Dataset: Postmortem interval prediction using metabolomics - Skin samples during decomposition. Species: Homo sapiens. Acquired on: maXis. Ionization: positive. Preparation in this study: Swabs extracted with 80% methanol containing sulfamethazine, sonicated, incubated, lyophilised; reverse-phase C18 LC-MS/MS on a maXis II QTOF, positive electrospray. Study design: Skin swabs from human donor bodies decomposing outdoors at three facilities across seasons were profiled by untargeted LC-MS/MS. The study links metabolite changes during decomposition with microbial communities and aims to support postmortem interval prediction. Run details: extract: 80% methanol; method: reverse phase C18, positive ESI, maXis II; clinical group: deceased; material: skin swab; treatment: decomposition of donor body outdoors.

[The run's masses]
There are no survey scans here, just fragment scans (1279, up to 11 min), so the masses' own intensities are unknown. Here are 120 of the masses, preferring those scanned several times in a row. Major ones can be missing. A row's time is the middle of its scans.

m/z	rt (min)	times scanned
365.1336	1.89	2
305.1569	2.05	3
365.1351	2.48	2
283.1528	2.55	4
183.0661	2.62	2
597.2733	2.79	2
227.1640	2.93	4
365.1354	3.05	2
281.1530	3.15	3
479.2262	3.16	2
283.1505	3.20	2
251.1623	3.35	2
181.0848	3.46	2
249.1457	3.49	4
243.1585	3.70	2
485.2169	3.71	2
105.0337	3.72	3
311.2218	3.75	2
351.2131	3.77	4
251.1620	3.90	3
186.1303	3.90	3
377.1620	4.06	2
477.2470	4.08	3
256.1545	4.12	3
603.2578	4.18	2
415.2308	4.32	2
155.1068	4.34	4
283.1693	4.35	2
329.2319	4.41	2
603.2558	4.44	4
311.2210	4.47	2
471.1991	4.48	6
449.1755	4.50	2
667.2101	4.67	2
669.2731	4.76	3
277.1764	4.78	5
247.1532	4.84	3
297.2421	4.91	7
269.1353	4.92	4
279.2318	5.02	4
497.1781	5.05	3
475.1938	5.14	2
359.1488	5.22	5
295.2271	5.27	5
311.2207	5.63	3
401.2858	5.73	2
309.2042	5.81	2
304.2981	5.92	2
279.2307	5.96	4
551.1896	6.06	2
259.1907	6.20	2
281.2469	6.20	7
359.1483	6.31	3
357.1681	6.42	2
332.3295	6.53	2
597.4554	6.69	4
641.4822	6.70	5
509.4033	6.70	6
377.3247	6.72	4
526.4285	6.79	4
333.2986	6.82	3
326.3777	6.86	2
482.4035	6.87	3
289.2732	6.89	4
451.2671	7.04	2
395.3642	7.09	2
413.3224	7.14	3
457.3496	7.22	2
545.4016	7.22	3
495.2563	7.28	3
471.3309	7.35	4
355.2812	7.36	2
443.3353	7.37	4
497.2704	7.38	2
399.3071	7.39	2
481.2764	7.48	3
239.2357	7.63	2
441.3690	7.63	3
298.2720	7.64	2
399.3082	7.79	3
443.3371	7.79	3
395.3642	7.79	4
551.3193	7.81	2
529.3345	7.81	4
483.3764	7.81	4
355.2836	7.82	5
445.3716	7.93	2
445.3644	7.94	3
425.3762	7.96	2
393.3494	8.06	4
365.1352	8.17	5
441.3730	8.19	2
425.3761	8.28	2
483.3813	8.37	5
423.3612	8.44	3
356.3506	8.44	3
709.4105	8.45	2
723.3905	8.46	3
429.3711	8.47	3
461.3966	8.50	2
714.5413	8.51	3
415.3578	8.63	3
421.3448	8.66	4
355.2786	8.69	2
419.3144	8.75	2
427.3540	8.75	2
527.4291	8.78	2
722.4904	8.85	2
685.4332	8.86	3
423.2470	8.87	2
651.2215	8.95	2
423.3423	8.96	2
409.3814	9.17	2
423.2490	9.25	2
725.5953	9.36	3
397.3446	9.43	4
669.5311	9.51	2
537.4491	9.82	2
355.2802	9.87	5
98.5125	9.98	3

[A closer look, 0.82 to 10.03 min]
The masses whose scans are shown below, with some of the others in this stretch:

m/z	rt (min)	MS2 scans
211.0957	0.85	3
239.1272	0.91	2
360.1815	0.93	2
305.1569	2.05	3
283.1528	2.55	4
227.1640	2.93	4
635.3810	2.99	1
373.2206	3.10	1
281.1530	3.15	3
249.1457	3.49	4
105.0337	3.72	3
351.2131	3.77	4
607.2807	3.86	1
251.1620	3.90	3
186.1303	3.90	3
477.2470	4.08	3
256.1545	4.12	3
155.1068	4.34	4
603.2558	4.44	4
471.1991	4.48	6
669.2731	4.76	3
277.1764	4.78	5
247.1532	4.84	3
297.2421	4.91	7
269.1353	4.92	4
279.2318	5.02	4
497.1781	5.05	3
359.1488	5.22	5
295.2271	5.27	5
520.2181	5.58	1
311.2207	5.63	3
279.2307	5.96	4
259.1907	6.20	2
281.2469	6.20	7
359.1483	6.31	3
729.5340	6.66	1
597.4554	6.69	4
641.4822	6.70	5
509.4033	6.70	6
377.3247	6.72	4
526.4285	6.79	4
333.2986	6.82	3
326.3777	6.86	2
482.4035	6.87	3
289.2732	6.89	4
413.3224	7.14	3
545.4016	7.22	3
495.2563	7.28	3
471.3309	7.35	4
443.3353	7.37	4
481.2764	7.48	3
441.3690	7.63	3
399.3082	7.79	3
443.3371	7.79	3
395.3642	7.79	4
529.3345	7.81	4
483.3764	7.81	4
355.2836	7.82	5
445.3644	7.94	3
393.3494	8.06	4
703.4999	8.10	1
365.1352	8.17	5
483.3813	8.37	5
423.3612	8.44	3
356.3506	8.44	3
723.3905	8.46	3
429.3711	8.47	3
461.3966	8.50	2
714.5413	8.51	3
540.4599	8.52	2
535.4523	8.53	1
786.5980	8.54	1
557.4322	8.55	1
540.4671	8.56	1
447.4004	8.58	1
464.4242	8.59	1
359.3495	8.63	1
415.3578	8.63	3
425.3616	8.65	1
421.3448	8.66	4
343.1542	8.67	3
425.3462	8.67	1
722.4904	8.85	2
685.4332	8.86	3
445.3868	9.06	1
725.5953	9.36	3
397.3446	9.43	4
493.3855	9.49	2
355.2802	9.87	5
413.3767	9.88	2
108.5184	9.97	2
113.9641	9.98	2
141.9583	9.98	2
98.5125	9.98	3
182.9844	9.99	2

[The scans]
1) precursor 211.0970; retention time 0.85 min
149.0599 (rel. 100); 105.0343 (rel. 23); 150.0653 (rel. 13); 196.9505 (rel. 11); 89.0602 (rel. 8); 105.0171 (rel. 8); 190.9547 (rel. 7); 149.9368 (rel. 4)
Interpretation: Likely 2-(2-Hydroxyethoxy)ethyl benzoate, O=C(OCCOCCO)c1ccccc1 (C11H14O4, [M+H]+). Confidence 0.73. Class: Benzene and substituted derivatives.
Possible structures for C11H14O4 [M+H]+ (probability):
2-(2-Hydroxyethoxy)ethyl benzoate, O=C(OCCOCCO)c1ccccc1, p=73%
other, p=27%

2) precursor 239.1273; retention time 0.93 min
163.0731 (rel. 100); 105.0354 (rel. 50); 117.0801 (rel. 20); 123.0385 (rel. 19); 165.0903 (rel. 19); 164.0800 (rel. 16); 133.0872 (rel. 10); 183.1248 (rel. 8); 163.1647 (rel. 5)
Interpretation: The ion is C13H19O4+. This scan alone may not settle the call. Some main peaks are unassigned, so the spectrum may be mixed.

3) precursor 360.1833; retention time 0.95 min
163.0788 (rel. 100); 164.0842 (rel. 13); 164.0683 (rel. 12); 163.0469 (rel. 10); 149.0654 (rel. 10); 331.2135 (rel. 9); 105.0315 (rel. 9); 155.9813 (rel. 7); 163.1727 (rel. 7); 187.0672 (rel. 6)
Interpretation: The ion is C20H26NO5+. This scan alone may not settle the call. Some main peaks are unassigned, so the spectrum may be mixed.

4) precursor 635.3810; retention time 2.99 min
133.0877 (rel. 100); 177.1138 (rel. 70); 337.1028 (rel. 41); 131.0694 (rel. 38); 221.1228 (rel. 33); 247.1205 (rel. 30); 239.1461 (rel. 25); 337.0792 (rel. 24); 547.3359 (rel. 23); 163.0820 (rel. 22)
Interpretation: Likely HO-PEG14-OH, OCCOCCOCCOCCOCCOCCOCCOCCOCCOCCOCCOCCOCCOCCO (C28H58O15, [M+H]+).

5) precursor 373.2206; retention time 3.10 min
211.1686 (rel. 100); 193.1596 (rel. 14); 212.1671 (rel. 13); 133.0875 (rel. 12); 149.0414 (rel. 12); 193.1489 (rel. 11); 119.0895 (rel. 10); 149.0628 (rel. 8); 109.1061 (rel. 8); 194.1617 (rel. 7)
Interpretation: Ion C19H33O7+, likely [M+H]+ of C19H32O7; structure open. Confidence 0.90. Class: Fatty Acyls.
Possible structures for C19H32O7 [M+H]+ (probability):
CC1=CC(=O)CC(C)(C)C1CCC(C)OC1OC(CO)C(O)C(O)C1O, p=19%
Megastigm-5-en-4-one 9-glucoside, CC1=C(CCC(C)OC2OC(CO)C(O)C(O)C2O)C(C)(C)CCC1=O, p=7%
other, p=74%

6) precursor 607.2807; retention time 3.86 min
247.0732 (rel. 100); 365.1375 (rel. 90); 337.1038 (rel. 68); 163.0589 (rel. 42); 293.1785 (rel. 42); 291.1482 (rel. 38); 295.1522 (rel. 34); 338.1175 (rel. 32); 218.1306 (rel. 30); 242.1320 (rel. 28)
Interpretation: Ion C31H43O12+, likely [M+H]+ of C31H42O12; structure open. This scan alone may not settle the call. Confidence 0.75.

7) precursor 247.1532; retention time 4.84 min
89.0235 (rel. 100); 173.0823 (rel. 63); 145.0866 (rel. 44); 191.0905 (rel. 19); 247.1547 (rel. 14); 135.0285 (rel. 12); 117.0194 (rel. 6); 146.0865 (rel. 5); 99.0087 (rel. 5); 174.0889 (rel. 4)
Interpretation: Ion C12H23O5+, likely [M+H]+ of C12H22O5; structure open. Confidence 0.98.
Possible structures for C12H22O5 [M+H]+ (probability):
dibutyl (s)-malate, CCCCOC(=O)CC(O)C(=O)OCCCC, p=43%
butyl 2-(2-butoxy-2-oxoethoxy)acetate, CCCCOC(=O)COCC(=O)OCCCC, p=4%
other, p=53%

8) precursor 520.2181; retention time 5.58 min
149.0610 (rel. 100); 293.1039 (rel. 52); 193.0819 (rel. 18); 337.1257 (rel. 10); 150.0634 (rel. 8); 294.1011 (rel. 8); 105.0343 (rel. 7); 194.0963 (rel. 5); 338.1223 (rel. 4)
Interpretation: Ion C26H34NO10+, likely [M+NH4]+ of C26H30O10; structure open. Confidence 0.91. Class: Benzene and substituted derivatives.
Possible structures for C26H30O10 [M+NH4]+ (probability):
O=C(CCC(=O)OCCOCCOC(=O)c1ccccc1)OCCOCCOC(=O)c1ccccc1 (in silico), p=23%
other, p=77%

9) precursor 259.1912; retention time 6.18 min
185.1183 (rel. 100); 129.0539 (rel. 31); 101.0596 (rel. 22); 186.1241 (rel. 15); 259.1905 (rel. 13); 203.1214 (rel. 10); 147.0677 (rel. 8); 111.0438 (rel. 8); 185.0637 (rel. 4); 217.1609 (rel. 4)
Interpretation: Ion C14H27O4+, likely [M+H]+ of C14H26O4; structure open. Confidence 0.98. Class: Fatty Acyls.

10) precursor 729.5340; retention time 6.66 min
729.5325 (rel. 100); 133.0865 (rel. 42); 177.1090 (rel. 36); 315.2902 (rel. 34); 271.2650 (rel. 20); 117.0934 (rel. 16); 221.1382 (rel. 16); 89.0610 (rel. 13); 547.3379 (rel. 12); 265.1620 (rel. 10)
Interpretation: Ion C37H77O13+, likely [M+H]+ of C37H76O13; structure open. Confidence 0.74.
Possible structures for C37H76O13 [M+H]+ (probability):
CCCCCCCCCCCCCOCCOCCOCCOCCOCCOCCOCCOCCOCCOCCOCCOCCO, p=20%
CC(C)CCCCCCCCCCOCCOCCOCCOCCOCCOCCOCCOCCOCCOCCOCCOCCO, p=4%
other, p=76%

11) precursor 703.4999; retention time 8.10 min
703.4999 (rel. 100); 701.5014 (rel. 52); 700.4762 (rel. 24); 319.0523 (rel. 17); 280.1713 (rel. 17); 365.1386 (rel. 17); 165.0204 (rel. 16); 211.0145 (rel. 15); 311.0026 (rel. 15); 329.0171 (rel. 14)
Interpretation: Ion formula probably C36H72NaO11+. Another ion of the same compound would help confirm this.

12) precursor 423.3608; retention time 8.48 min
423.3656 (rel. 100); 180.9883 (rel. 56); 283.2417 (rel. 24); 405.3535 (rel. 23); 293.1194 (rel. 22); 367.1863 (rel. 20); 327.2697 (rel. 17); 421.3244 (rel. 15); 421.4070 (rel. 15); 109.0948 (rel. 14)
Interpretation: Ion formula probably C30H47O+. This scan alone may not settle the call. Some main peaks are unassigned, so the spectrum may be mixed.

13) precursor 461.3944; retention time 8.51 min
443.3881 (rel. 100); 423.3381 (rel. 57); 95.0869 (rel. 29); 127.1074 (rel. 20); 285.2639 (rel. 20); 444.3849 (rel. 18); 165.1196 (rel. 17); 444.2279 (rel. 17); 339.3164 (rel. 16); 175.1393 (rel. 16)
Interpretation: Ion formula probably C30H53O3+. Some main peaks are unassigned, so the spectrum may be mixed.

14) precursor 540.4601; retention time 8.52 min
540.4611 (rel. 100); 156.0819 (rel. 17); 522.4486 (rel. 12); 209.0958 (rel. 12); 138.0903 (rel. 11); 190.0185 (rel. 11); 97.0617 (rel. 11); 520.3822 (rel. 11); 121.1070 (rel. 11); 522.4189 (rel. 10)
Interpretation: Losses from the precursor: H2O to 522.4486.

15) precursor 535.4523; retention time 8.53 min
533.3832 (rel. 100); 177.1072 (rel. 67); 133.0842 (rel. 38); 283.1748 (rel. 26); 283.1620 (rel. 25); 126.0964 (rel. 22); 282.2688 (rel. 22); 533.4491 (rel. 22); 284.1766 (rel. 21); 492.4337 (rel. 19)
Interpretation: Ion formula probably C30H63O7+. This scan alone may not settle the call. Some main peaks are unassigned, so the spectrum may be mixed.

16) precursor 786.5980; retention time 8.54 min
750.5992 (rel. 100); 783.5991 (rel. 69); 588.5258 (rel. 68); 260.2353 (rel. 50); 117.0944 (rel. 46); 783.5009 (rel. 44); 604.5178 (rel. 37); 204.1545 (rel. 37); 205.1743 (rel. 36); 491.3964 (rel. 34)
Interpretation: No confident match or formula.

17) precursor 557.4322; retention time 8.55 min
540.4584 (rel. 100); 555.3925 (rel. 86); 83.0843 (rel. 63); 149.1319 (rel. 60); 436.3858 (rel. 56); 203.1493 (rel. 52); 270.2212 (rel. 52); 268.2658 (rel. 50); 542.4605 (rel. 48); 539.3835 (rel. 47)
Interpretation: Ion formula probably C30H62NaO7+. Another ion of the same compound would help confirm this.

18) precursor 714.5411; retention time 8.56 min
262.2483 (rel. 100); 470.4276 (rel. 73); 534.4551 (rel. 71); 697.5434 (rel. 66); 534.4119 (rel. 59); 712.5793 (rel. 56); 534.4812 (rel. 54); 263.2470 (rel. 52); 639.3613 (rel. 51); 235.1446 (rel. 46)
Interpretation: Ion formula probably C40H76NO9+. Confidence 0.84. Class: Sphingolipids. This scan alone may not settle the call.

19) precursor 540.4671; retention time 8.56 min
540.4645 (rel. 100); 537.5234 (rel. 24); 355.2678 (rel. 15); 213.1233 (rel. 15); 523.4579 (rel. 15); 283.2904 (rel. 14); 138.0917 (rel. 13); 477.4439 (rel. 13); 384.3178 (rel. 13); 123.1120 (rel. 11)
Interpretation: Unknown.

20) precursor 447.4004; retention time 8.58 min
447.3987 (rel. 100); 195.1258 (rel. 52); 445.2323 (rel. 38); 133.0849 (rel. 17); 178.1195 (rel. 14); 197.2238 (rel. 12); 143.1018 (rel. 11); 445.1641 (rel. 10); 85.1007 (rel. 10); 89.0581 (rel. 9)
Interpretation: Low-mass fragments fit 89.0581 C4H9O2+, 85.1007 C6H13+.

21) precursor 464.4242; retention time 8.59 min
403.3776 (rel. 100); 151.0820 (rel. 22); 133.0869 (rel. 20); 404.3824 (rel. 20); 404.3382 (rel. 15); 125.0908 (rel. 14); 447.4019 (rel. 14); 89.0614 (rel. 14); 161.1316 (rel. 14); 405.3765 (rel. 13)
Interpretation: Ion C26H58NO5+, likely [M+NH4]+ of C26H54O5; structure open. This scan alone may not settle the call. Confidence 0.74.
Possible structures for C26H54O5 [M+NH4]+ (probability):
2-[2-[2-(2-octadecoxyethoxy)ethoxy]ethoxy]ethanol, CCCCCCCCCCCCCCCCCCOCCOCCOCCOCCO, p=40%
other, p=60%

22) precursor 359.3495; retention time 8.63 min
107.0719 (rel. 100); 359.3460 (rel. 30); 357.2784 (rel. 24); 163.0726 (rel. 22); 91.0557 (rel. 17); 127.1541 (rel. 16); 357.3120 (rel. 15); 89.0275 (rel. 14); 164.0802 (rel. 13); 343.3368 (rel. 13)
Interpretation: The ion is C22H47O3+. This scan alone may not settle the call. Some main peaks are unassigned, so the spectrum may be mixed.

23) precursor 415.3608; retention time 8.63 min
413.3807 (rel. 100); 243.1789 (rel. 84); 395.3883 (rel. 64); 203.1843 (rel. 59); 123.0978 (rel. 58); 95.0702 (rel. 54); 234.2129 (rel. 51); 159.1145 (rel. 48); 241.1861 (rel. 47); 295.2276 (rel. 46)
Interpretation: Ion formula probably C28H47O2+. This scan alone may not settle the call. Some main peaks are unassigned, so the spectrum may be mixed.

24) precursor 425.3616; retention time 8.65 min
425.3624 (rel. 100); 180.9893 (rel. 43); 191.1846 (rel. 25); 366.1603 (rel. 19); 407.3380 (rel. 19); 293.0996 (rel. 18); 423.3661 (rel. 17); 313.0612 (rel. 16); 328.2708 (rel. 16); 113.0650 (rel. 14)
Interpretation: Ion formula probably C26H49O4+. This scan alone may not settle the call. Some main peaks are unassigned, so the spectrum may be mixed.

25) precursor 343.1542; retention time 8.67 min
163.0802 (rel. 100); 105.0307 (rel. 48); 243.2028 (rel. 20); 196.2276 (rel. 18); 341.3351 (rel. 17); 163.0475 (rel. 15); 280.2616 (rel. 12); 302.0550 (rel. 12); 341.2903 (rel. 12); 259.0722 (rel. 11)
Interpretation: Tentatively Di(propylene glycol) dibenzoate, CC(COCC(C)OC(=O)c1ccccc1)OC(=O)c1ccccc1 (C20H22O5, [M+H]+). Some main peaks are unassigned, so the spectrum may be mixed.

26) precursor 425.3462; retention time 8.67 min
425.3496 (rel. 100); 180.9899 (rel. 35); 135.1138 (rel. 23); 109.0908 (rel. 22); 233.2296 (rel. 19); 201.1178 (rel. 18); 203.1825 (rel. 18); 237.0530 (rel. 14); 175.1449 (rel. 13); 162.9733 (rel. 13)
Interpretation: No confident match or formula.

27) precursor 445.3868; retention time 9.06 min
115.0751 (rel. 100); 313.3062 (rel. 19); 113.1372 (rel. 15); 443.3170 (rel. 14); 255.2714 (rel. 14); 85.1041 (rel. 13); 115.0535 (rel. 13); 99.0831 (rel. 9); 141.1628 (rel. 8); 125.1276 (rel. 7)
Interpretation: Candidate ion formulas, none certain: C27H49N4O+ 0.23; C26H53O5+ 0.14. Low-mass fragments fit 141.1628 C10H21+.

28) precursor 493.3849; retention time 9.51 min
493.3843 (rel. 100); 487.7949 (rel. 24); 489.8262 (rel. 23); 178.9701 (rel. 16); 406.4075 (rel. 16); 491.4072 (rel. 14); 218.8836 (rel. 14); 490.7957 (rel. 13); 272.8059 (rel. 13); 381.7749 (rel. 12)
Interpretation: Ion formula probably C28H54NaO5+. This scan alone may not settle the call. Some main peaks are unassigned, so the spectrum may be mixed.

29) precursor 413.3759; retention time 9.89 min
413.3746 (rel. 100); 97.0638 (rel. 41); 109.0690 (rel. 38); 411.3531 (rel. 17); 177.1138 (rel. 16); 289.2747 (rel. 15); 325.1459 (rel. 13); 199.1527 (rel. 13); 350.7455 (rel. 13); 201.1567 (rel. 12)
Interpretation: Ion formula probably C29H49O+. This scan alone may not settle the call. Some main peaks are unassigned, so the spectrum may be mixed.

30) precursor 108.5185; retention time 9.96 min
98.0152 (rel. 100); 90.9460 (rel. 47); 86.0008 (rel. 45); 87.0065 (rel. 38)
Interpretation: Likely inorganic or metal-containing ion. This scan alone may not settle the call. Confidence 0.78.

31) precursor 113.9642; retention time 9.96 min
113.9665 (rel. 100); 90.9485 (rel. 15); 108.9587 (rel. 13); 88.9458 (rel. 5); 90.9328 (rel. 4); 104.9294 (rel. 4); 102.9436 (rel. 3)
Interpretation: Likely inorganic or metal-containing ion. Confidence 0.80.

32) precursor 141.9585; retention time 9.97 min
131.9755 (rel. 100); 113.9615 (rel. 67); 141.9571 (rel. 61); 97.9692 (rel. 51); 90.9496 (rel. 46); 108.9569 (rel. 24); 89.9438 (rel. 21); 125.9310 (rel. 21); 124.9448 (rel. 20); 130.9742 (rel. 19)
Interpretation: Likely inorganic or metal-containing ion. This scan alone may not settle the call. Confidence 0.78.

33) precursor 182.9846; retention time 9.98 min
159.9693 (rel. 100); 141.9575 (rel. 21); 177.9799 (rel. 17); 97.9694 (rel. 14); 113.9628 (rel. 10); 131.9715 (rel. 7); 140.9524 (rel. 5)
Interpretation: Likely inorganic or metal-containing ion. Confidence 0.80.

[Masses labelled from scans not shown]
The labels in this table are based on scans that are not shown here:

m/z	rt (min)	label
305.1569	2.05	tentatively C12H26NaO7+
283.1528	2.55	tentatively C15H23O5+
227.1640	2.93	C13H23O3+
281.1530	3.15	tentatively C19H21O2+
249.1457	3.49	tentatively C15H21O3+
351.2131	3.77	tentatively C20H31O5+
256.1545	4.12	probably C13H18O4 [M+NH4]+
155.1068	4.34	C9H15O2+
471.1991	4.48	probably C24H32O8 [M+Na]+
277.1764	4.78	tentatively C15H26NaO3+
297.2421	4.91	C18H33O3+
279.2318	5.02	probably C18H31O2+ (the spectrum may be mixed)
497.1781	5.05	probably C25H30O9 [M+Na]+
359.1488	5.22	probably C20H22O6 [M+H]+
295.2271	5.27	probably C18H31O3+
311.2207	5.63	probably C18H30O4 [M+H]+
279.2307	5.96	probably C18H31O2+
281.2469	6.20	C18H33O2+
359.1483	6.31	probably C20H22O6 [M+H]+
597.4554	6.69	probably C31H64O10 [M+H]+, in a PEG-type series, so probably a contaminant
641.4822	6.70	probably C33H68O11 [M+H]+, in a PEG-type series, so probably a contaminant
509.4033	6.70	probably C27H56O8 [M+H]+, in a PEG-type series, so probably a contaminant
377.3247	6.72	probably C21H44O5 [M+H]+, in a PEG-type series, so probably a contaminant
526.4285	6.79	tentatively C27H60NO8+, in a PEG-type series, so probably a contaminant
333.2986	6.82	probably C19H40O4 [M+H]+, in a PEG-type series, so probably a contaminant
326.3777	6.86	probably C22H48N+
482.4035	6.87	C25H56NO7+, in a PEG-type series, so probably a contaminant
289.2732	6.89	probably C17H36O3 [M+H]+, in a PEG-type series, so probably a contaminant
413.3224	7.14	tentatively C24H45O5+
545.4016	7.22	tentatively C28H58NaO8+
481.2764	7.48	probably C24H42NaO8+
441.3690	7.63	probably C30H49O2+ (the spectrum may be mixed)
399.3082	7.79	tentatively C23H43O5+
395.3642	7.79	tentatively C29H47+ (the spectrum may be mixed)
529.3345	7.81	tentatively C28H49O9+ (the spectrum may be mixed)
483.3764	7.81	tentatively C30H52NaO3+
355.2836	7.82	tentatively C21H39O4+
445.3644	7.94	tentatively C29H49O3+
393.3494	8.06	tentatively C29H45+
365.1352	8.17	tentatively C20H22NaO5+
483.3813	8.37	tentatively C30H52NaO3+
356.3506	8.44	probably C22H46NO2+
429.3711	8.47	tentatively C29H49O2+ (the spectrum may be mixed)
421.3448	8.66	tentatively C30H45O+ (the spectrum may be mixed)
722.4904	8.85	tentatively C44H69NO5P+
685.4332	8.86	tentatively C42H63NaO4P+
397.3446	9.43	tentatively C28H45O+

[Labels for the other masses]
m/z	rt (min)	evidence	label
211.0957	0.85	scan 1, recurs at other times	likely 2-(2-Hydroxyethoxy)ethyl benzoate, C11H14O4 [M+H]+, usually a lab contaminant (perhaps background, or a peak's tail)
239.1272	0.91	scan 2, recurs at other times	probably C13H19O4+ (the spectrum may be mixed) (perhaps background, or a peak's tail)
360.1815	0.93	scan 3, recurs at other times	probably C20H26NO5+ (the spectrum may be mixed) (perhaps background, or a peak's tail)
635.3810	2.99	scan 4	likely HO-PEG14-OH, C28H58O15 [M+H]+, usually a lab contaminant
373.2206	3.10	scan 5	probably C19H32O7 [M+H]+
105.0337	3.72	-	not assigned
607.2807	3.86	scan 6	probably C31H42O12 [M+H]+
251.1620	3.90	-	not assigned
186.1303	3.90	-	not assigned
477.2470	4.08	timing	probably [2M+H]+ of the molecule that gives 256.1545 (C13H18O4)
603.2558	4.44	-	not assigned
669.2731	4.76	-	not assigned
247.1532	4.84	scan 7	probably C12H22O5 [M+H]+
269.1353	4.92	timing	probably [M+Na]+ of the molecule that gives 247.1532 (C12H22O5)
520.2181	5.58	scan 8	probably C26H30O10 [M+NH4]+
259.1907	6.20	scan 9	probably C14H26O4 [M+H]+
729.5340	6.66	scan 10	probably C37H76O13 [M+H]+, in a PEG-type series, so probably a contaminant
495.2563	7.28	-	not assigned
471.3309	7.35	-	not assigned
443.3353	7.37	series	probably a PEG-type polymer or detergent, in a series 44.026 Da apart in neutral mass
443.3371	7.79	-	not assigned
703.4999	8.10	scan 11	tentatively C36H72NaO11+
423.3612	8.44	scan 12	tentatively C30H47O+ (the spectrum may be mixed)
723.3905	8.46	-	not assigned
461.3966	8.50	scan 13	tentatively C30H53O3+ (the spectrum may be mixed)
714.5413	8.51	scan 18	tentatively C40H76NO9+
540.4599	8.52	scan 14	not assigned
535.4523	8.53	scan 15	tentatively C30H63O7+ (the spectrum may be mixed)
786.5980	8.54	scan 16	not assigned
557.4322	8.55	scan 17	tentatively C30H62NaO7+
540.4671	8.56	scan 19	not assigned
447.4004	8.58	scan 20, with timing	probably [M+H]+ of the molecule that gives 464.4242 (C26H54O5)
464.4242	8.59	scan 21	probably C26H54O5 [M+NH4]+
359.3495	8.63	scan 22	probably C22H47O3+ (the spectrum may be mixed)
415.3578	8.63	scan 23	tentatively C28H47O2+ (the spectrum may be mixed)
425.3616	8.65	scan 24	tentatively C26H49O4+ (the spectrum may be mixed)
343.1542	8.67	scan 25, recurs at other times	tentatively Di(propylene glycol) dibenzoate, C20H22O5 [M+H]+ (the spectrum may be mixed), usually a lab contaminant (perhaps background, or a peak's tail)
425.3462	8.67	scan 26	not assigned
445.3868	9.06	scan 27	not assigned
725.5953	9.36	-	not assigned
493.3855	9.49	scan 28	tentatively C28H54NaO5+ (the spectrum may be mixed)
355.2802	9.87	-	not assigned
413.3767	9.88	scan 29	tentatively C29H49O+ (the spectrum may be mixed)
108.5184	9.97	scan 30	probably an inorganic or metal-containing ion
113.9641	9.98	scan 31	probably an inorganic or metal-containing ion
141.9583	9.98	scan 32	probably an inorganic or metal-containing ion
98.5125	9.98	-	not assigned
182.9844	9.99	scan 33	probably an inorganic or metal-containing ion

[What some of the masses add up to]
- At 4.12 min, 2 masses probably come from one molecule, C13H18O4: 256.1545 [M+NH4]+ and 477.2470 [2M+H]+.
- At 4.84 min, 2 masses probably come from one molecule, C12H22O5: 247.1532 [M+H]+ and 269.1353 [M+Na]+.
- At 8.59 min, 2 masses probably come from one molecule, C26H54O5: 464.4242 [M+NH4]+ and 447.4004 [M+H]+.